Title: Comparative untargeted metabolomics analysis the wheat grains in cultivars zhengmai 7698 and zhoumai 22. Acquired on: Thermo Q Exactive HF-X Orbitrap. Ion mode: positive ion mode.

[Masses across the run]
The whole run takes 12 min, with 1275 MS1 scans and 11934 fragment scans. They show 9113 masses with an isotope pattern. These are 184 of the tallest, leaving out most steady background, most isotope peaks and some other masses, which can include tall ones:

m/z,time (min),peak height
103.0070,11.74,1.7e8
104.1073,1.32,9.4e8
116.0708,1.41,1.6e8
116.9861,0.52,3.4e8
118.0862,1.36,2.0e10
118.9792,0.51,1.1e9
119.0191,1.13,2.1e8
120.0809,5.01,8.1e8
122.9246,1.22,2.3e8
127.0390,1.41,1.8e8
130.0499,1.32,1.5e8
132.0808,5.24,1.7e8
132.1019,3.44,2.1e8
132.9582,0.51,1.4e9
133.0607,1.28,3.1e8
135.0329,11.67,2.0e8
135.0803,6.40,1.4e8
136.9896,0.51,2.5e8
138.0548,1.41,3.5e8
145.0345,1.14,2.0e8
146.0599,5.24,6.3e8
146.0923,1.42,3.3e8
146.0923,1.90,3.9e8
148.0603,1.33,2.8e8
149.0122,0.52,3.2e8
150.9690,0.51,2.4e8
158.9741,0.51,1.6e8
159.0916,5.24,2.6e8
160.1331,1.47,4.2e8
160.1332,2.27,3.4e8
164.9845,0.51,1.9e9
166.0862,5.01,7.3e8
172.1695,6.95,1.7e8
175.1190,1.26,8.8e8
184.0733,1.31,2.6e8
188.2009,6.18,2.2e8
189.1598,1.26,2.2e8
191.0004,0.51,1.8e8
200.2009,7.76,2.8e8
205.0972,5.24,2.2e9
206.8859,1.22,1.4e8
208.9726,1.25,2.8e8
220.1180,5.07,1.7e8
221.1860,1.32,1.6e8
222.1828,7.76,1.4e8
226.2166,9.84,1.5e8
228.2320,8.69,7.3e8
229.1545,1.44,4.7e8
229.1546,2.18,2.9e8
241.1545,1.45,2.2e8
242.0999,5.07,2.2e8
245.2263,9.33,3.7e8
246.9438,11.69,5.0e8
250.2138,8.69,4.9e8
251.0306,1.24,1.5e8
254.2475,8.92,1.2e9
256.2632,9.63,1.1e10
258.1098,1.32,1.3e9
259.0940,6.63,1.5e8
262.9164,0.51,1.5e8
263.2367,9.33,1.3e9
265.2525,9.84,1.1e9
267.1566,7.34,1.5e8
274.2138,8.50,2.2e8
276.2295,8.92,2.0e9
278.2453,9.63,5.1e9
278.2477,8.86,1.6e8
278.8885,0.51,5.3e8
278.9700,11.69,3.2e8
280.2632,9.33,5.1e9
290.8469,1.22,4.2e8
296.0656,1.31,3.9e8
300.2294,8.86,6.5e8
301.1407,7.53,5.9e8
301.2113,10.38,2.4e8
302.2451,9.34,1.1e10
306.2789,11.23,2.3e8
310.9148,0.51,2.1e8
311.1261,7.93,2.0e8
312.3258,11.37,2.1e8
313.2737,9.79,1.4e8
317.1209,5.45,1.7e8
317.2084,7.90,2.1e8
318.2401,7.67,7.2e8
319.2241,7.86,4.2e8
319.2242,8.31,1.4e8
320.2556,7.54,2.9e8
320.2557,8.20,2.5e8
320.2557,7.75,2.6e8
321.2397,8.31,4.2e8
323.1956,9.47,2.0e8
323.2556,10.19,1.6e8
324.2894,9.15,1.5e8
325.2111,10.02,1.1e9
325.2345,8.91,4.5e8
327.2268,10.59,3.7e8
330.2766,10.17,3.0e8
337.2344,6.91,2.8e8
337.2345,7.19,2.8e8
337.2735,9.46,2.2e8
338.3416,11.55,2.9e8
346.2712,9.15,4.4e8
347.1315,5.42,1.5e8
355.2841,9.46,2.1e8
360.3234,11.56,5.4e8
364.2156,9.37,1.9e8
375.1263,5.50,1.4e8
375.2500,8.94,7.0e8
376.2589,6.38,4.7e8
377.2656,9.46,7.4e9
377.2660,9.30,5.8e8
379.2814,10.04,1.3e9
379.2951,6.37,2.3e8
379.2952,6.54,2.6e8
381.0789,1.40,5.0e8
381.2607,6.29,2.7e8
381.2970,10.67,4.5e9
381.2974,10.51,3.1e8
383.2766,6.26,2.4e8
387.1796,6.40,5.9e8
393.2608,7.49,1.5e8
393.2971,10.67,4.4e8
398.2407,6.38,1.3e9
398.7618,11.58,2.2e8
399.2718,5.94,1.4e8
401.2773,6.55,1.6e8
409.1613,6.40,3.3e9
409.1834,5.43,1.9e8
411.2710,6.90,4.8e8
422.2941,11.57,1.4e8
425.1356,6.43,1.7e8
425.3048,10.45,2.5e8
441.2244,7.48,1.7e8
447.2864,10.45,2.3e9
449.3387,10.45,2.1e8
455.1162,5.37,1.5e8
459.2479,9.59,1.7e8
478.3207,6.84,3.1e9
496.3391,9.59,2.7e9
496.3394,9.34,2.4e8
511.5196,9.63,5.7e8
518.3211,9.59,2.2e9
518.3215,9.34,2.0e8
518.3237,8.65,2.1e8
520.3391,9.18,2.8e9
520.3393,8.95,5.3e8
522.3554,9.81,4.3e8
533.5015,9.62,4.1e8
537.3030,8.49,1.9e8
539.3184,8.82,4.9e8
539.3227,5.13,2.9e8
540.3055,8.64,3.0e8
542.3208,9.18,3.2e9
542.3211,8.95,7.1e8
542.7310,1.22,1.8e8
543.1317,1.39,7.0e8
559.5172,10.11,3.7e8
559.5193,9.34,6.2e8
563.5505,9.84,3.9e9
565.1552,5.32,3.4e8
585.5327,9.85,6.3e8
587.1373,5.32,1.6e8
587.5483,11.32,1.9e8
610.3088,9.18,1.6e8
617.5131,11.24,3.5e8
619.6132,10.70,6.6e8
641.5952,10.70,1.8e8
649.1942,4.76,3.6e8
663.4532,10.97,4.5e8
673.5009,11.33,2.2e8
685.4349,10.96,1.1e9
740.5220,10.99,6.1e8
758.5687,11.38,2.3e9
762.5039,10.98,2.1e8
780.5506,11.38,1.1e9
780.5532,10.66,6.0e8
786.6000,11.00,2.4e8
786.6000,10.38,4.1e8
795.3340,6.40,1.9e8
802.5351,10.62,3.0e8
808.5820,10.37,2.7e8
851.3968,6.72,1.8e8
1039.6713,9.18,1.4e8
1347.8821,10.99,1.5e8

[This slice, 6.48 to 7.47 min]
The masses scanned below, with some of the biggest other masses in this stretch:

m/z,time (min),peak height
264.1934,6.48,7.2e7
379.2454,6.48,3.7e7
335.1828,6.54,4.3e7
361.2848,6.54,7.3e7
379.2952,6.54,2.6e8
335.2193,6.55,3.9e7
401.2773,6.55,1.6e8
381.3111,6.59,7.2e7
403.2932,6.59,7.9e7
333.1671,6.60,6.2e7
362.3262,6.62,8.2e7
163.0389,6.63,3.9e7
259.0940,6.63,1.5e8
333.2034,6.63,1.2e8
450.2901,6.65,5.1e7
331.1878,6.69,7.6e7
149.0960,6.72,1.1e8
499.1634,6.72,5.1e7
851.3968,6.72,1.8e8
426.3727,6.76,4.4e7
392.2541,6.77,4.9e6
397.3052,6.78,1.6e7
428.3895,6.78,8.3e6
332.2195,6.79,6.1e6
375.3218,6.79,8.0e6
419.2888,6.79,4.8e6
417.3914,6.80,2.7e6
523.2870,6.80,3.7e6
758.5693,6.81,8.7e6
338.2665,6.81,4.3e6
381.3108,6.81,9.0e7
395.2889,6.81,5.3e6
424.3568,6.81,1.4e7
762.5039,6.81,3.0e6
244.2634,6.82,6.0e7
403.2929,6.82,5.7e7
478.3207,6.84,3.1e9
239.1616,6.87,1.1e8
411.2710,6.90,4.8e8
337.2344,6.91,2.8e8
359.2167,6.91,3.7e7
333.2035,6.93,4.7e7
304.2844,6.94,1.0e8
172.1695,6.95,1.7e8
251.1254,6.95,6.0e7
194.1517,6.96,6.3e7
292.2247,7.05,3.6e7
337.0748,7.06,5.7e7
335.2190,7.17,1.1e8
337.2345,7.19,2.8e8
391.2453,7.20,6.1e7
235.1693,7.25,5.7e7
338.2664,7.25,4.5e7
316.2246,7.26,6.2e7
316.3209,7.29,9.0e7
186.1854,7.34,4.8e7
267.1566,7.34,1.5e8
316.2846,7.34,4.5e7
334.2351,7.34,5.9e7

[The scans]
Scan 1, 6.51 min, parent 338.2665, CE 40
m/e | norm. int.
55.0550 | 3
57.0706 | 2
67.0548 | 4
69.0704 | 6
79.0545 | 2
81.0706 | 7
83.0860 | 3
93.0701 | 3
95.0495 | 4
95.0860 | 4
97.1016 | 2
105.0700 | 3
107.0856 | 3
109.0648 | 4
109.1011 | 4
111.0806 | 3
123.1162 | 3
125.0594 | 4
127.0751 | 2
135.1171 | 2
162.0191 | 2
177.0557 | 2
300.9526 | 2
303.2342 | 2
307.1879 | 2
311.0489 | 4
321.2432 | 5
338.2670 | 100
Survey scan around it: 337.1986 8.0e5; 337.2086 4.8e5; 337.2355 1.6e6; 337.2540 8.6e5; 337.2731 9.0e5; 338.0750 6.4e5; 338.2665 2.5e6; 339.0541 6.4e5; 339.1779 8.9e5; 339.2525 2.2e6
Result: Ion formula C18H37NNaO3+; adduct and structure open. Another ion of the same compound would help confirm this. Estimated probability 0.94.
Peak assignments:
  338.2670 C18H37NNaO3+ precursor
  135.1171 C10H15+
  127.0751 C7H11O2+
  125.0594 C7H9O2+
  123.1162 C9H15+
  111.0806 C7H11O+
  109.1011 C8H13+
  109.0648 C7H9O+
  107.0856 C8H11+
  105.0700 C8H9+
  97.1016 C7H13+
  95.0860 C7H11+
  95.0495 C6H7O+
  93.0701 C7H9+
  83.0860 C6H11+
  81.0706 C6H9+
  79.0545 C6H7+
  69.0704 C5H9+
  67.0548 C5H7+
  57.0706 C4H9+
  55.0550 C4H7+

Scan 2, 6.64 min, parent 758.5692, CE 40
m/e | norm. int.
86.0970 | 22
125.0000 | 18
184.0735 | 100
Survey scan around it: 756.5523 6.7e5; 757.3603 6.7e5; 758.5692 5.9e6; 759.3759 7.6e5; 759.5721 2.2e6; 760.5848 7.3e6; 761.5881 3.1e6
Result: phosphatidylcholine; PC 34:2; C42H80NO8P; [M+H]+.
Peak assignments:
  184.0735 C5H15NO4P+
  125.0000 C2H6O4P+
  86.0970 C5H12N+

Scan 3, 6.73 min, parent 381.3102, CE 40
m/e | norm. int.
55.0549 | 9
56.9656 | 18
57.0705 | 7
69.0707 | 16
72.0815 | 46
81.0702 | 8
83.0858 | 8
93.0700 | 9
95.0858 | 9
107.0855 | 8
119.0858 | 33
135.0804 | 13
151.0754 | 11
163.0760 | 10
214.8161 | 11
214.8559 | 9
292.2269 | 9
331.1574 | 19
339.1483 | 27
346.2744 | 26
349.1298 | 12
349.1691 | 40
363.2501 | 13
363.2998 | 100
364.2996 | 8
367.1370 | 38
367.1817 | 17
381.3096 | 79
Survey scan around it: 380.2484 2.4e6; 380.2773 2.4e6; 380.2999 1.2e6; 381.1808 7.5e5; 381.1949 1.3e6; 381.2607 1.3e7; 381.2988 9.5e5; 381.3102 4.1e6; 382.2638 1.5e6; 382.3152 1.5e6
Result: Tentative composition C22H41N2O3+. Another ion of the same compound would help confirm this. The spectrum may be mixed.

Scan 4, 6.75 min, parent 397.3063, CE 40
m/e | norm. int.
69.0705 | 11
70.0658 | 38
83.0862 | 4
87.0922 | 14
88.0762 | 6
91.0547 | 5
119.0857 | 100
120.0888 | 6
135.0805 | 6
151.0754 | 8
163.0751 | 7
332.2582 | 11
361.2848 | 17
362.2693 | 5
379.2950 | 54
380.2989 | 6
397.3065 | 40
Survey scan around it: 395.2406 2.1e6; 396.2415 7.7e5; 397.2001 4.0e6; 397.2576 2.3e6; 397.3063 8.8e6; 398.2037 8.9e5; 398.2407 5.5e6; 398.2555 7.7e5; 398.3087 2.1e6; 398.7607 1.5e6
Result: Tentative composition C22H41N2O4+. This scan alone may not settle the call. Estimated probability 0.72.
Peak assignments:
  397.3065 C22H41N2O4+ precursor
  362.2693 C22H36NO3+ (loss of H2O + NH3)
  361.2848 C22H37N2O2+ (loss of 2 H2O)
  332.2582 C21H34NO2+
  163.0751 C10H11O2+
  151.0754 C9H11O2+
  135.0805 C9H11O+
  119.0857 C9H11+
  91.0547 C7H7+
  88.0762 C4H10NO+
  87.0922 C4H11N2+
  83.0862 C6H11+
  70.0658 C4H8N+
  69.0705 C5H9+

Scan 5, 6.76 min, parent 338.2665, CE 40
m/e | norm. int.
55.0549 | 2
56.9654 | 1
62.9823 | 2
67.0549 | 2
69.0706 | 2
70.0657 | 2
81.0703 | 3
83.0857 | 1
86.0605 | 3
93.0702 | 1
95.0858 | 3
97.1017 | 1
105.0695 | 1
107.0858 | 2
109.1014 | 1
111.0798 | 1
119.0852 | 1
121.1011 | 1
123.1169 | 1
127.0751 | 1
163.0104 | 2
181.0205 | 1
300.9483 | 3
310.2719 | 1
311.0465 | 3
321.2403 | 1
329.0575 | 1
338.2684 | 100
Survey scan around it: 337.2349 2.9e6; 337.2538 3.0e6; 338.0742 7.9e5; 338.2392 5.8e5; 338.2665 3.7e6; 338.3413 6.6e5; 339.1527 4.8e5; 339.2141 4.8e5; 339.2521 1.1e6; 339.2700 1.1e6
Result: Ion formula C18H37NNaO3+; adduct and structure open. Another ion of the same compound would help confirm this. Estimated probability 0.97.
Peak assignments:
  338.2684 C18H37NNaO3+ precursor
  321.2403 C18H34NaO3+ (loss of NH3)
  310.2719 C17H37NNaO2+ (loss of CO)
  127.0751 C7H11O2+
  123.1169 C9H15+
  121.1011 C9H13+
  119.0852 C9H11+
  111.0798 C7H11O+
  109.1014 C8H13+
  107.0858 C8H11+
  105.0695 C8H9+
  97.1017 C7H13+
  95.0858 C7H11+
  93.0702 C7H9+
  86.0605 C4H8NO+
  83.0857 C6H11+
  81.0703 C6H9+
  70.0657 C4H8N+
  69.0706 C5H9+
  67.0549 C5H7+
  55.0549 C4H7+

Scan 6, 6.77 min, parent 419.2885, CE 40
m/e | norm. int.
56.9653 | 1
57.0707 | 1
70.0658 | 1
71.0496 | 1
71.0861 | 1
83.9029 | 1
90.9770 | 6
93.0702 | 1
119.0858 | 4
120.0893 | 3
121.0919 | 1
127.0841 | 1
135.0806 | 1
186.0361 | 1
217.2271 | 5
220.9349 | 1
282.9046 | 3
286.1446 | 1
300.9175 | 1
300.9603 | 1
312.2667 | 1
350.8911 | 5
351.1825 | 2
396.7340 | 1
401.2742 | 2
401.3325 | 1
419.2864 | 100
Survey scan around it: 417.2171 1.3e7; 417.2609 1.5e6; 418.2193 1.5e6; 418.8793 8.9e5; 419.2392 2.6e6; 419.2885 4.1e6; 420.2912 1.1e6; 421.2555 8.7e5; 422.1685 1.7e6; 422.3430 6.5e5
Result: Fragments with one fitting formula: 135.0806 C9H11O+, 119.0858 C9H11+, 93.0702 C7H9+, 71.0861 C5H11+, 71.0496 C4H7O+, 70.0658 C4H8N+, 57.0707 C4H9+. No confident formula. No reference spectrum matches.

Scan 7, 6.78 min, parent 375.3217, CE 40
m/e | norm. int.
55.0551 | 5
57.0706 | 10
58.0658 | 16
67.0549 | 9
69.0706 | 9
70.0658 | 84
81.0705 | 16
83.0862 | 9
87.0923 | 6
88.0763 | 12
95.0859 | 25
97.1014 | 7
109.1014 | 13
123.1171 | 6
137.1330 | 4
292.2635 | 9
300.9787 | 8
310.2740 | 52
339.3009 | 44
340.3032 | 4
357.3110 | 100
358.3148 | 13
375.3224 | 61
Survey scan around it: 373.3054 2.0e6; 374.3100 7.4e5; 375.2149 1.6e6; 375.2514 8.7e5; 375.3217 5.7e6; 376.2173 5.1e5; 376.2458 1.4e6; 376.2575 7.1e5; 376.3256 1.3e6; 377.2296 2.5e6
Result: Tentative composition C20H43N2O4+. Estimated probability 0.74.
Peak assignments:
  375.3224 C20H43N2O4+ precursor
  357.3110 C20H41N2O3+ (loss of H2O)
  339.3009 C20H39N2O2+ (loss of 2 H2O)
  310.2740 C19H36NO2+
  292.2635 C19H34NO+
  137.1330 C10H17+
  123.1171 C9H15+
  109.1014 C8H13+
  97.1014 C7H13+
  95.0859 C7H11+
  88.0763 C4H10NO+
  87.0923 C4H11N2+
  83.0862 C6H11+
  81.0705 C6H9+
  70.0658 C4H8N+
  69.0706 C5H9+
  67.0549 C5H7+
  58.0658 C3H8N+
  57.0706 C4H9+
  55.0551 C4H7+

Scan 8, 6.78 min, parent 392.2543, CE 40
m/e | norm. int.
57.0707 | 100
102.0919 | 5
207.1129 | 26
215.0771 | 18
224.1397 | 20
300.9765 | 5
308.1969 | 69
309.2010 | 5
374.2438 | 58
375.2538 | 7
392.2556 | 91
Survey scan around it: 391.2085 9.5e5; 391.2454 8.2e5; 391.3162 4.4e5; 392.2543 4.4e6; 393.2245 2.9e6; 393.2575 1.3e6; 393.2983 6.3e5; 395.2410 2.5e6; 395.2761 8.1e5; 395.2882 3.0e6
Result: Likely formula C21H33N3O4 ([M+H]+, ion C21H34N3O4+). Estimated probability 0.74.
Candidates for C21H33N3O4 [M+H]+, with the chance of each:
  CC(C)(C)C(=O)Nc1cc(NC(=O)C(C)(C)C)c(O)c(NC(=O)C(C)(C)C)c1 (in silico): 0.19
  other: 0.81
Peak assignments:
  392.2556 C21H34N3O4+ precursor
  374.2438 C21H32N3O3+ (loss of H2O)
  308.1969 C16H26N3O3+ (loss of C5H8O)
  224.1397 C11H18N3O2+
  207.1129 C11H15N2O2+
  102.0919 C5H12NO+
  57.0707 C4H9+

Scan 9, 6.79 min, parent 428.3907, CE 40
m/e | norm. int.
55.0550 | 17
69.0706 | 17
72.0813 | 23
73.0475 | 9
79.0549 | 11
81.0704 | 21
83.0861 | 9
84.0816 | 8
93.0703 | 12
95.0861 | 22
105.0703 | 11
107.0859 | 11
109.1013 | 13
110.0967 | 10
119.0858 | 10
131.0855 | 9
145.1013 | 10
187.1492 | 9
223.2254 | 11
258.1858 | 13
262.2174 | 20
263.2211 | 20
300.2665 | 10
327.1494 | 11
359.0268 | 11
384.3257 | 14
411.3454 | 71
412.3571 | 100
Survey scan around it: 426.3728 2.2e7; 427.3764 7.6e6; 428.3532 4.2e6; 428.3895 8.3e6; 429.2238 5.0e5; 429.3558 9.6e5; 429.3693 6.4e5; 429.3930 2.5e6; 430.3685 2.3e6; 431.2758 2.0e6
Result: Tentative composition C29H50NO+. Another ion of the same compound would help confirm this. Estimated probability 0.66.
Peak assignments:
  412.3571 C28H46NO+ (loss of CH4)
  384.3257 C26H42NO+ (loss of C3H8)
  262.2174 C17H28NO+
  258.1858 C17H24NO+
  187.1492 C14H19+
  145.1013 C11H13+
  131.0855 C10H11+
  119.0858 C9H11+
  109.1013 C8H13+
  107.0859 C8H11+
  105.0703 C8H9+
  95.0861 C7H11+
  93.0703 C7H9+
  83.0861 C6H11+
  81.0704 C6H9+
  79.0549 C6H7+
  69.0706 C5H9+
  55.0550 C4H7+

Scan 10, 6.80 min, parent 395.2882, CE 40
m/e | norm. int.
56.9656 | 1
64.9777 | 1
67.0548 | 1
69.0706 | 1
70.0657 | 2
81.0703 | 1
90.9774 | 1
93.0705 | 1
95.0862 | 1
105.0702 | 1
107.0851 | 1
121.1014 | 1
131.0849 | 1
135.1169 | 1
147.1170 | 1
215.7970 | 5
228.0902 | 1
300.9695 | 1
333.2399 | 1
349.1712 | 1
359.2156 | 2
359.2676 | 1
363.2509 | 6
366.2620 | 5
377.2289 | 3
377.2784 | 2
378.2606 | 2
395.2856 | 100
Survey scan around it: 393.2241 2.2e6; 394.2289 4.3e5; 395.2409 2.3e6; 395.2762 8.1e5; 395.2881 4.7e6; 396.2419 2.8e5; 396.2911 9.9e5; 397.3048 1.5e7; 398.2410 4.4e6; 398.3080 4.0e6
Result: Precursor loses H2O to 377.2784, 2 H2O to 359.2676. Fragments with one fitting formula: 147.1170 C11H15+, 135.1169 C10H15+, 121.1014 C9H13+, 105.0702 C8H9+, 95.0862 C7H11+, 93.0705 C7H9+, 81.0703 C6H9+, 70.0657 C4H8N+, 69.0706 C5H9+, 67.0548 C5H7+. No confident formula. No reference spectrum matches.

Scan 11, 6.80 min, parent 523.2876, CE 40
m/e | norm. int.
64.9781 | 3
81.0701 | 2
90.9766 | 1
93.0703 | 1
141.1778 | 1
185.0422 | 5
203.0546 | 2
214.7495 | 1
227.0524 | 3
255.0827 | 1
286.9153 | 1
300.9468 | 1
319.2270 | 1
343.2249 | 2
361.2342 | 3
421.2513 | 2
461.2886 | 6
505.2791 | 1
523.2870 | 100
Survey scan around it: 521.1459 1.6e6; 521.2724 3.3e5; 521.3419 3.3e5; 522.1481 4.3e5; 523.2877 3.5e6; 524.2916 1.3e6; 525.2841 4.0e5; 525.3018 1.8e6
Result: Likely formula C26H44O9 ([M+Na]+, ion C26H44NaO9+). Estimated probability 0.95.
Peak assignments:
  523.2870 C26H44NaO9+ precursor
  505.2791 C26H42NaO8+ (loss of H2O)
  461.2886 C25H42NaO6+ (loss of CH2O3)
  343.2249 C20H32NaO3+
  319.2270 C20H31O3+
  227.0524 C8H12NaO6+
  203.0546 C8H11O6+
  185.0422 C6H10NaO5+
  93.0703 C7H9+
  81.0701 C6H9+

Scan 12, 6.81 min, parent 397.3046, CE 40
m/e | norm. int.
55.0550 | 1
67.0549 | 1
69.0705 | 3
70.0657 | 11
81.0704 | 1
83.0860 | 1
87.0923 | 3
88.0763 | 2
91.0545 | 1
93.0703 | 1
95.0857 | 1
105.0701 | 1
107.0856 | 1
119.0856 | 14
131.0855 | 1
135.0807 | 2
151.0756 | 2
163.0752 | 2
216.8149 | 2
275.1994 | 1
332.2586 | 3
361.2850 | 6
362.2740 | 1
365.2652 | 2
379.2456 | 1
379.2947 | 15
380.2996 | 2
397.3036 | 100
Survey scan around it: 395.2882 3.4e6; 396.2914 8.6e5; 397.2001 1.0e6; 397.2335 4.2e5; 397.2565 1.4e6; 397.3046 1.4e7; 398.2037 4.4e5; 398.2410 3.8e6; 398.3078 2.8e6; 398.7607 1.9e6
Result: Precursor loses H2O to 379.2947, 2 H2O to 361.2850. Fragments with one fitting formula: 135.0807 C9H11O+, 131.0855 C10H11+, 119.0856 C9H11+, 107.0856 C8H11+, 105.0701 C8H9+, 95.0857 C7H11+, 93.0703 C7H9+, 91.0545 C7H7+, 88.0763 C4H10NO+, 87.0923 C4H11N2+, 83.0860 C6H11+, 81.0704 C6H9+, 70.0657 C4H8N+, 69.0705 C5H9+, 67.0549 C5H7+, 55.0550 C4H7+. No confident formula. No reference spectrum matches.

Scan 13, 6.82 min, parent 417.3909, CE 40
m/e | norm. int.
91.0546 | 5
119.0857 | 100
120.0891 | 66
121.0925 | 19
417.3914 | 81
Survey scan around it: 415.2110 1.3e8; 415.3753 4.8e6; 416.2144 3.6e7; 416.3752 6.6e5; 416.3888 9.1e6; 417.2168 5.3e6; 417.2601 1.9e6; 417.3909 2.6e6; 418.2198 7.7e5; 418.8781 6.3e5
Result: Fragments with one fitting formula: 119.0857 C9H11+. No confident formula. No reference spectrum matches. The spectrum may be mixed.

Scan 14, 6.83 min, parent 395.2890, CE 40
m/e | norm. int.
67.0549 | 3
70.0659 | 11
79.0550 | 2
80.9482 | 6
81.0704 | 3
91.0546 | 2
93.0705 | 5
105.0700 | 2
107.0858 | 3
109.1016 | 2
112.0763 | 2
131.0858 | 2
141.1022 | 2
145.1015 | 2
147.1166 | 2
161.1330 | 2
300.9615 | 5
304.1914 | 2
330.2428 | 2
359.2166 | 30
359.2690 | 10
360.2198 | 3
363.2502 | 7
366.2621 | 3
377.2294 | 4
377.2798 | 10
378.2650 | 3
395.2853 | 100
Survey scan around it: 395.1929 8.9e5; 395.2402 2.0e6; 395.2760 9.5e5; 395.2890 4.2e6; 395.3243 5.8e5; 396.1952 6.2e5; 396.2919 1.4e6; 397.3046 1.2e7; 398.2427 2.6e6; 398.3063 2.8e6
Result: Precursor loses H2O to 377.2798, 2 H2O to 359.2690. Fragments with one fitting formula: 161.1330 C12H17+, 145.1015 C11H13+, 131.0858 C10H11+, 112.0763 C6H10NO+, 109.1016 C8H13+, 107.0858 C8H11+, 105.0700 C8H9+, 93.0705 C7H9+, 91.0546 C7H7+, 81.0704 C6H9+, 79.0550 C6H7+, 70.0659 C4H8N+, 67.0549 C5H7+. No confident formula. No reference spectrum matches. The spectrum may be mixed.

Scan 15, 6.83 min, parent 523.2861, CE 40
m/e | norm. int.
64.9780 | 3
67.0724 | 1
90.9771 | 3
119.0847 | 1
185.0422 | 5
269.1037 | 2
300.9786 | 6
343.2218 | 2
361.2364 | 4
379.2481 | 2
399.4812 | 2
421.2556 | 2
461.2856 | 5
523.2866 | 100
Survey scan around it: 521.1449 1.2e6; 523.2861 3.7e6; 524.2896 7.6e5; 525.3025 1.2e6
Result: Ion formula C26H44NaO9+; adduct and structure open. This scan alone may not settle the call.

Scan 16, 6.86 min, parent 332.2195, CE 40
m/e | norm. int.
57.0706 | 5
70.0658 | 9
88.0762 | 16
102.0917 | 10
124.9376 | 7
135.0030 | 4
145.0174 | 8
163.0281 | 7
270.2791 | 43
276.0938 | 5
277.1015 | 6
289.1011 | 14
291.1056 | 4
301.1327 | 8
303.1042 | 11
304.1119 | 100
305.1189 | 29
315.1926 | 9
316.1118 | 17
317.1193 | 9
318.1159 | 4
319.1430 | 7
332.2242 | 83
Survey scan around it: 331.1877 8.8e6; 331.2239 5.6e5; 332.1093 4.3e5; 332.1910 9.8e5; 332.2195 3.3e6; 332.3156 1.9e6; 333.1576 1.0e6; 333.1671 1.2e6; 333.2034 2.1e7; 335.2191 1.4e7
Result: Fragments with one fitting formula: 102.0917 C5H12NO+, 88.0762 C4H10NO+, 70.0658 C4H8N+, 57.0706 C4H9+. No confident formula. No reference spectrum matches.

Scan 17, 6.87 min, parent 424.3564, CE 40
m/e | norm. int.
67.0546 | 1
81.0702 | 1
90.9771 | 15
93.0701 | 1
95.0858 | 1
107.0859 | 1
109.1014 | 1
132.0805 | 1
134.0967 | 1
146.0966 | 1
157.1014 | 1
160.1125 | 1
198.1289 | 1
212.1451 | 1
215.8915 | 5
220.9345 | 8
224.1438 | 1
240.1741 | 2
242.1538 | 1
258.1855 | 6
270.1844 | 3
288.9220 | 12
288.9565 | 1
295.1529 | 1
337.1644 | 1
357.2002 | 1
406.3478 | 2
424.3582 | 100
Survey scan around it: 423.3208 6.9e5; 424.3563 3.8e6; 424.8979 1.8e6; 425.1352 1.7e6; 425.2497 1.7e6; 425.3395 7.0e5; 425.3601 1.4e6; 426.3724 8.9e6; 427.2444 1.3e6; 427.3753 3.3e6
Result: Tentative composition C29H46NO+. Another ion of the same compound would help confirm this.

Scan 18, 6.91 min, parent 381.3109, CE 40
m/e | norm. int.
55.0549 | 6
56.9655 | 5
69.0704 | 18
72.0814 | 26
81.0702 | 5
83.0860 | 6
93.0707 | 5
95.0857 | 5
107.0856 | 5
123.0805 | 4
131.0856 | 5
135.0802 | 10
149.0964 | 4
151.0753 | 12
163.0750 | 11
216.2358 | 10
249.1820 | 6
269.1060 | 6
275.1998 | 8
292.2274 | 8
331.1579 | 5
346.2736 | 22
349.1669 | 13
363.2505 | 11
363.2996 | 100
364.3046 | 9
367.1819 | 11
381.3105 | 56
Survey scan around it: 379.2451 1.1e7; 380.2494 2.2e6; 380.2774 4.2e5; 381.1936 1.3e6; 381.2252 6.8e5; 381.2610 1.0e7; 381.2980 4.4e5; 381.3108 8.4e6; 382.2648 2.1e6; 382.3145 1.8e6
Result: Tentative composition C22H41N2O3+. Another ion of the same compound would help confirm this. The spectrum may be mixed.

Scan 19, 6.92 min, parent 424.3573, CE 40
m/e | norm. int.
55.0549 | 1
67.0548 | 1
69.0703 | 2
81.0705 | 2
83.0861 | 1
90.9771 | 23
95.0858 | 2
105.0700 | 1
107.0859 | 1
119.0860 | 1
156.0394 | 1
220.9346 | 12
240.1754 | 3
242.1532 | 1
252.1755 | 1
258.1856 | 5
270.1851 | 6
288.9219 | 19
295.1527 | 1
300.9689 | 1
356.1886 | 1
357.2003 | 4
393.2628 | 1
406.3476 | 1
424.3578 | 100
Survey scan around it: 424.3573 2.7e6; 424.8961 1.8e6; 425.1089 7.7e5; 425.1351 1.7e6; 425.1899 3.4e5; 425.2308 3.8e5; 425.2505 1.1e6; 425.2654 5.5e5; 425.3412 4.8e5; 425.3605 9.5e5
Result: Ion formula C29H46NO+; adduct and structure open. Another ion of the same compound would help confirm this.

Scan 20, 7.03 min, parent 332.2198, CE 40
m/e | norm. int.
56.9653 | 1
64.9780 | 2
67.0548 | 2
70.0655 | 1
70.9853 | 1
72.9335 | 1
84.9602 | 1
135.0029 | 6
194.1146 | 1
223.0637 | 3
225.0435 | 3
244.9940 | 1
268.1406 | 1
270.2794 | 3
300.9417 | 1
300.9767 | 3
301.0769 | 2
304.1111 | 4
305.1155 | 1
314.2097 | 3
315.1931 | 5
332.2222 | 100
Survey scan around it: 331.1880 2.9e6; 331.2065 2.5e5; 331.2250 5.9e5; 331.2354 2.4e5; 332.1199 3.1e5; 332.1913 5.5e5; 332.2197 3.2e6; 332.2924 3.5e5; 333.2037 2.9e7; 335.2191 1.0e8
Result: Likely metal adduct ion. This scan alone may not settle the call. Estimated probability 0.80.

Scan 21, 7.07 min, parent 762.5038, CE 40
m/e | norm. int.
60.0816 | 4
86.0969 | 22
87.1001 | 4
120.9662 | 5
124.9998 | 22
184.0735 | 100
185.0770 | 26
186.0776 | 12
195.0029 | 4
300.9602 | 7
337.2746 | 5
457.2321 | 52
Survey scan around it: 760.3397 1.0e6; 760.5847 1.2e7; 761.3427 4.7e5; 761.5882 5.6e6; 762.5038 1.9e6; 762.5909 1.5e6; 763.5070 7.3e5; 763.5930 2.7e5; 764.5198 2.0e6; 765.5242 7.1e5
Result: Tentative composition C41H74NNaO8P+. Estimated probability 0.57.
Peak assignments:
  457.2321 C21H39NaO7P+
  337.2746 C21H37O3+
  195.0029 C3H9NaO6P+
  86.0969 C5H12N+
  60.0816 C3H10N+

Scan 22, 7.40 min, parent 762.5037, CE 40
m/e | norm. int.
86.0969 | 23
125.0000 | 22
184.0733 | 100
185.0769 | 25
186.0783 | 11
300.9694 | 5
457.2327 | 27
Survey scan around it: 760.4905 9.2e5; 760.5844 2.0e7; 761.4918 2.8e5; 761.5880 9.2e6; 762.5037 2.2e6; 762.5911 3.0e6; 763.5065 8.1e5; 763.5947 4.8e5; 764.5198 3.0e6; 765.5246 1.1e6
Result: Tentative composition C41H74NNaO8P+. Estimated probability 0.57. The spectrum may be mixed.
Peak assignments:
  457.2327 C21H39NaO7P+
  86.0969 C5H12N+

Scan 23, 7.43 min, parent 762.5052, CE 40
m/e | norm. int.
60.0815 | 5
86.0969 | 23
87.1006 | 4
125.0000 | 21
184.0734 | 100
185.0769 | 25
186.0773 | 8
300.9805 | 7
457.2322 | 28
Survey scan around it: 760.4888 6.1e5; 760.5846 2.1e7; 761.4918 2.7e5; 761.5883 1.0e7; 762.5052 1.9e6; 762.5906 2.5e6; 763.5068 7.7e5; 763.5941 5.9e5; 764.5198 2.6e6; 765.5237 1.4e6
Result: Tentative composition C41H74NNaO8P+. Estimated probability 0.57. The spectrum may be mixed.
Peak assignments:
  457.2322 C21H39NaO7P+
  86.0969 C5H12N+
  60.0815 C3H10N+

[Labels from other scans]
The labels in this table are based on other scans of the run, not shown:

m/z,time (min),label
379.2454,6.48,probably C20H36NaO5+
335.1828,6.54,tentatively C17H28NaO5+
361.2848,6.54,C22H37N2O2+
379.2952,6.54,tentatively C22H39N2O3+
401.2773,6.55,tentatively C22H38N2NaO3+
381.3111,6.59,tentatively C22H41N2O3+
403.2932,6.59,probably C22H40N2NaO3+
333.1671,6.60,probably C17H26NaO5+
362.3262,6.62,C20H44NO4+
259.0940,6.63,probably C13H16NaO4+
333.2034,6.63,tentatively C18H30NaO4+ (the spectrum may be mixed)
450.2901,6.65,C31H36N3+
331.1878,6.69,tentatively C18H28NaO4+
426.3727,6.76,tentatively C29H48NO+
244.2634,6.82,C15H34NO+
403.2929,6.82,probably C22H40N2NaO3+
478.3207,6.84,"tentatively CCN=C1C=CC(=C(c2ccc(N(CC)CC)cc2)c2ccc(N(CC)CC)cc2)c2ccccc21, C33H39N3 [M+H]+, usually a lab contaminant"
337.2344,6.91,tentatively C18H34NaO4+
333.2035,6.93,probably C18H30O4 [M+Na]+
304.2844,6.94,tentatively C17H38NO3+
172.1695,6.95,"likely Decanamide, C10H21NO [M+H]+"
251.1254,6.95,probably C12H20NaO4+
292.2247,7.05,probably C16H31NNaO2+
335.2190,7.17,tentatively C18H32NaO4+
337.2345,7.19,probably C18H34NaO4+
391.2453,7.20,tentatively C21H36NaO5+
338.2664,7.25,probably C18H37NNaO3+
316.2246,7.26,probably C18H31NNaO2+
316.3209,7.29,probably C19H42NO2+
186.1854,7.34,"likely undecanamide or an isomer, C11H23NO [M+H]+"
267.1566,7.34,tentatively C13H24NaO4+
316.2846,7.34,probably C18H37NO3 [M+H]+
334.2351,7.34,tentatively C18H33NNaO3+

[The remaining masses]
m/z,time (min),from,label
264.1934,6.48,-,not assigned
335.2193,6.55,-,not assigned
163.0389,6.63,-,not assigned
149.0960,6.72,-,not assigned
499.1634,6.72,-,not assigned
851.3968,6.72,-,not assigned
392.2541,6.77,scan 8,probably C21H33N3O4 [M+H]+
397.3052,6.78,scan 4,tentatively C22H41N2O4+
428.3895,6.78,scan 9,tentatively C29H50NO+
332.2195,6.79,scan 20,probably a metal adduct ion
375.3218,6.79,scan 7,tentatively C20H43N2O4+
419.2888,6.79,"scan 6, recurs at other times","not assigned (perhaps background, or a peak's tail)"
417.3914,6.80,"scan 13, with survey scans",probably an isotope peak of 416.3890
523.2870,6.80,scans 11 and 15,probably C26H44O9 [M+Na]+
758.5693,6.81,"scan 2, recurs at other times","PC 34:2, C42H80NO8P [M+H]+ (perhaps background, or a peak's tail)"
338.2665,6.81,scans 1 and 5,probably C18H37NNaO3+
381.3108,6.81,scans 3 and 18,tentatively C22H41N2O3+ (the spectrum may be mixed)
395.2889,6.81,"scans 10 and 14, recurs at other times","not assigned (perhaps background, or a peak's tail)"
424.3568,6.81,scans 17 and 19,tentatively C29H46NO+
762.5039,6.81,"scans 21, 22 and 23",tentatively C41H74NNaO8P+
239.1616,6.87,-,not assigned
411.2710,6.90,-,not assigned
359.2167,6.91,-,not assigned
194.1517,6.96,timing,probably [M+Na]+ of the molecule that gives 172.1695 (likely Decanamide)
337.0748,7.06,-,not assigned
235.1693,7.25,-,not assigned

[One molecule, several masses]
- At 6.95 min, 2 masses probably come from one molecule, likely Decanamide (C10H21NO): 172.1695 [M+H]+ and 194.1517 [M+Na]+.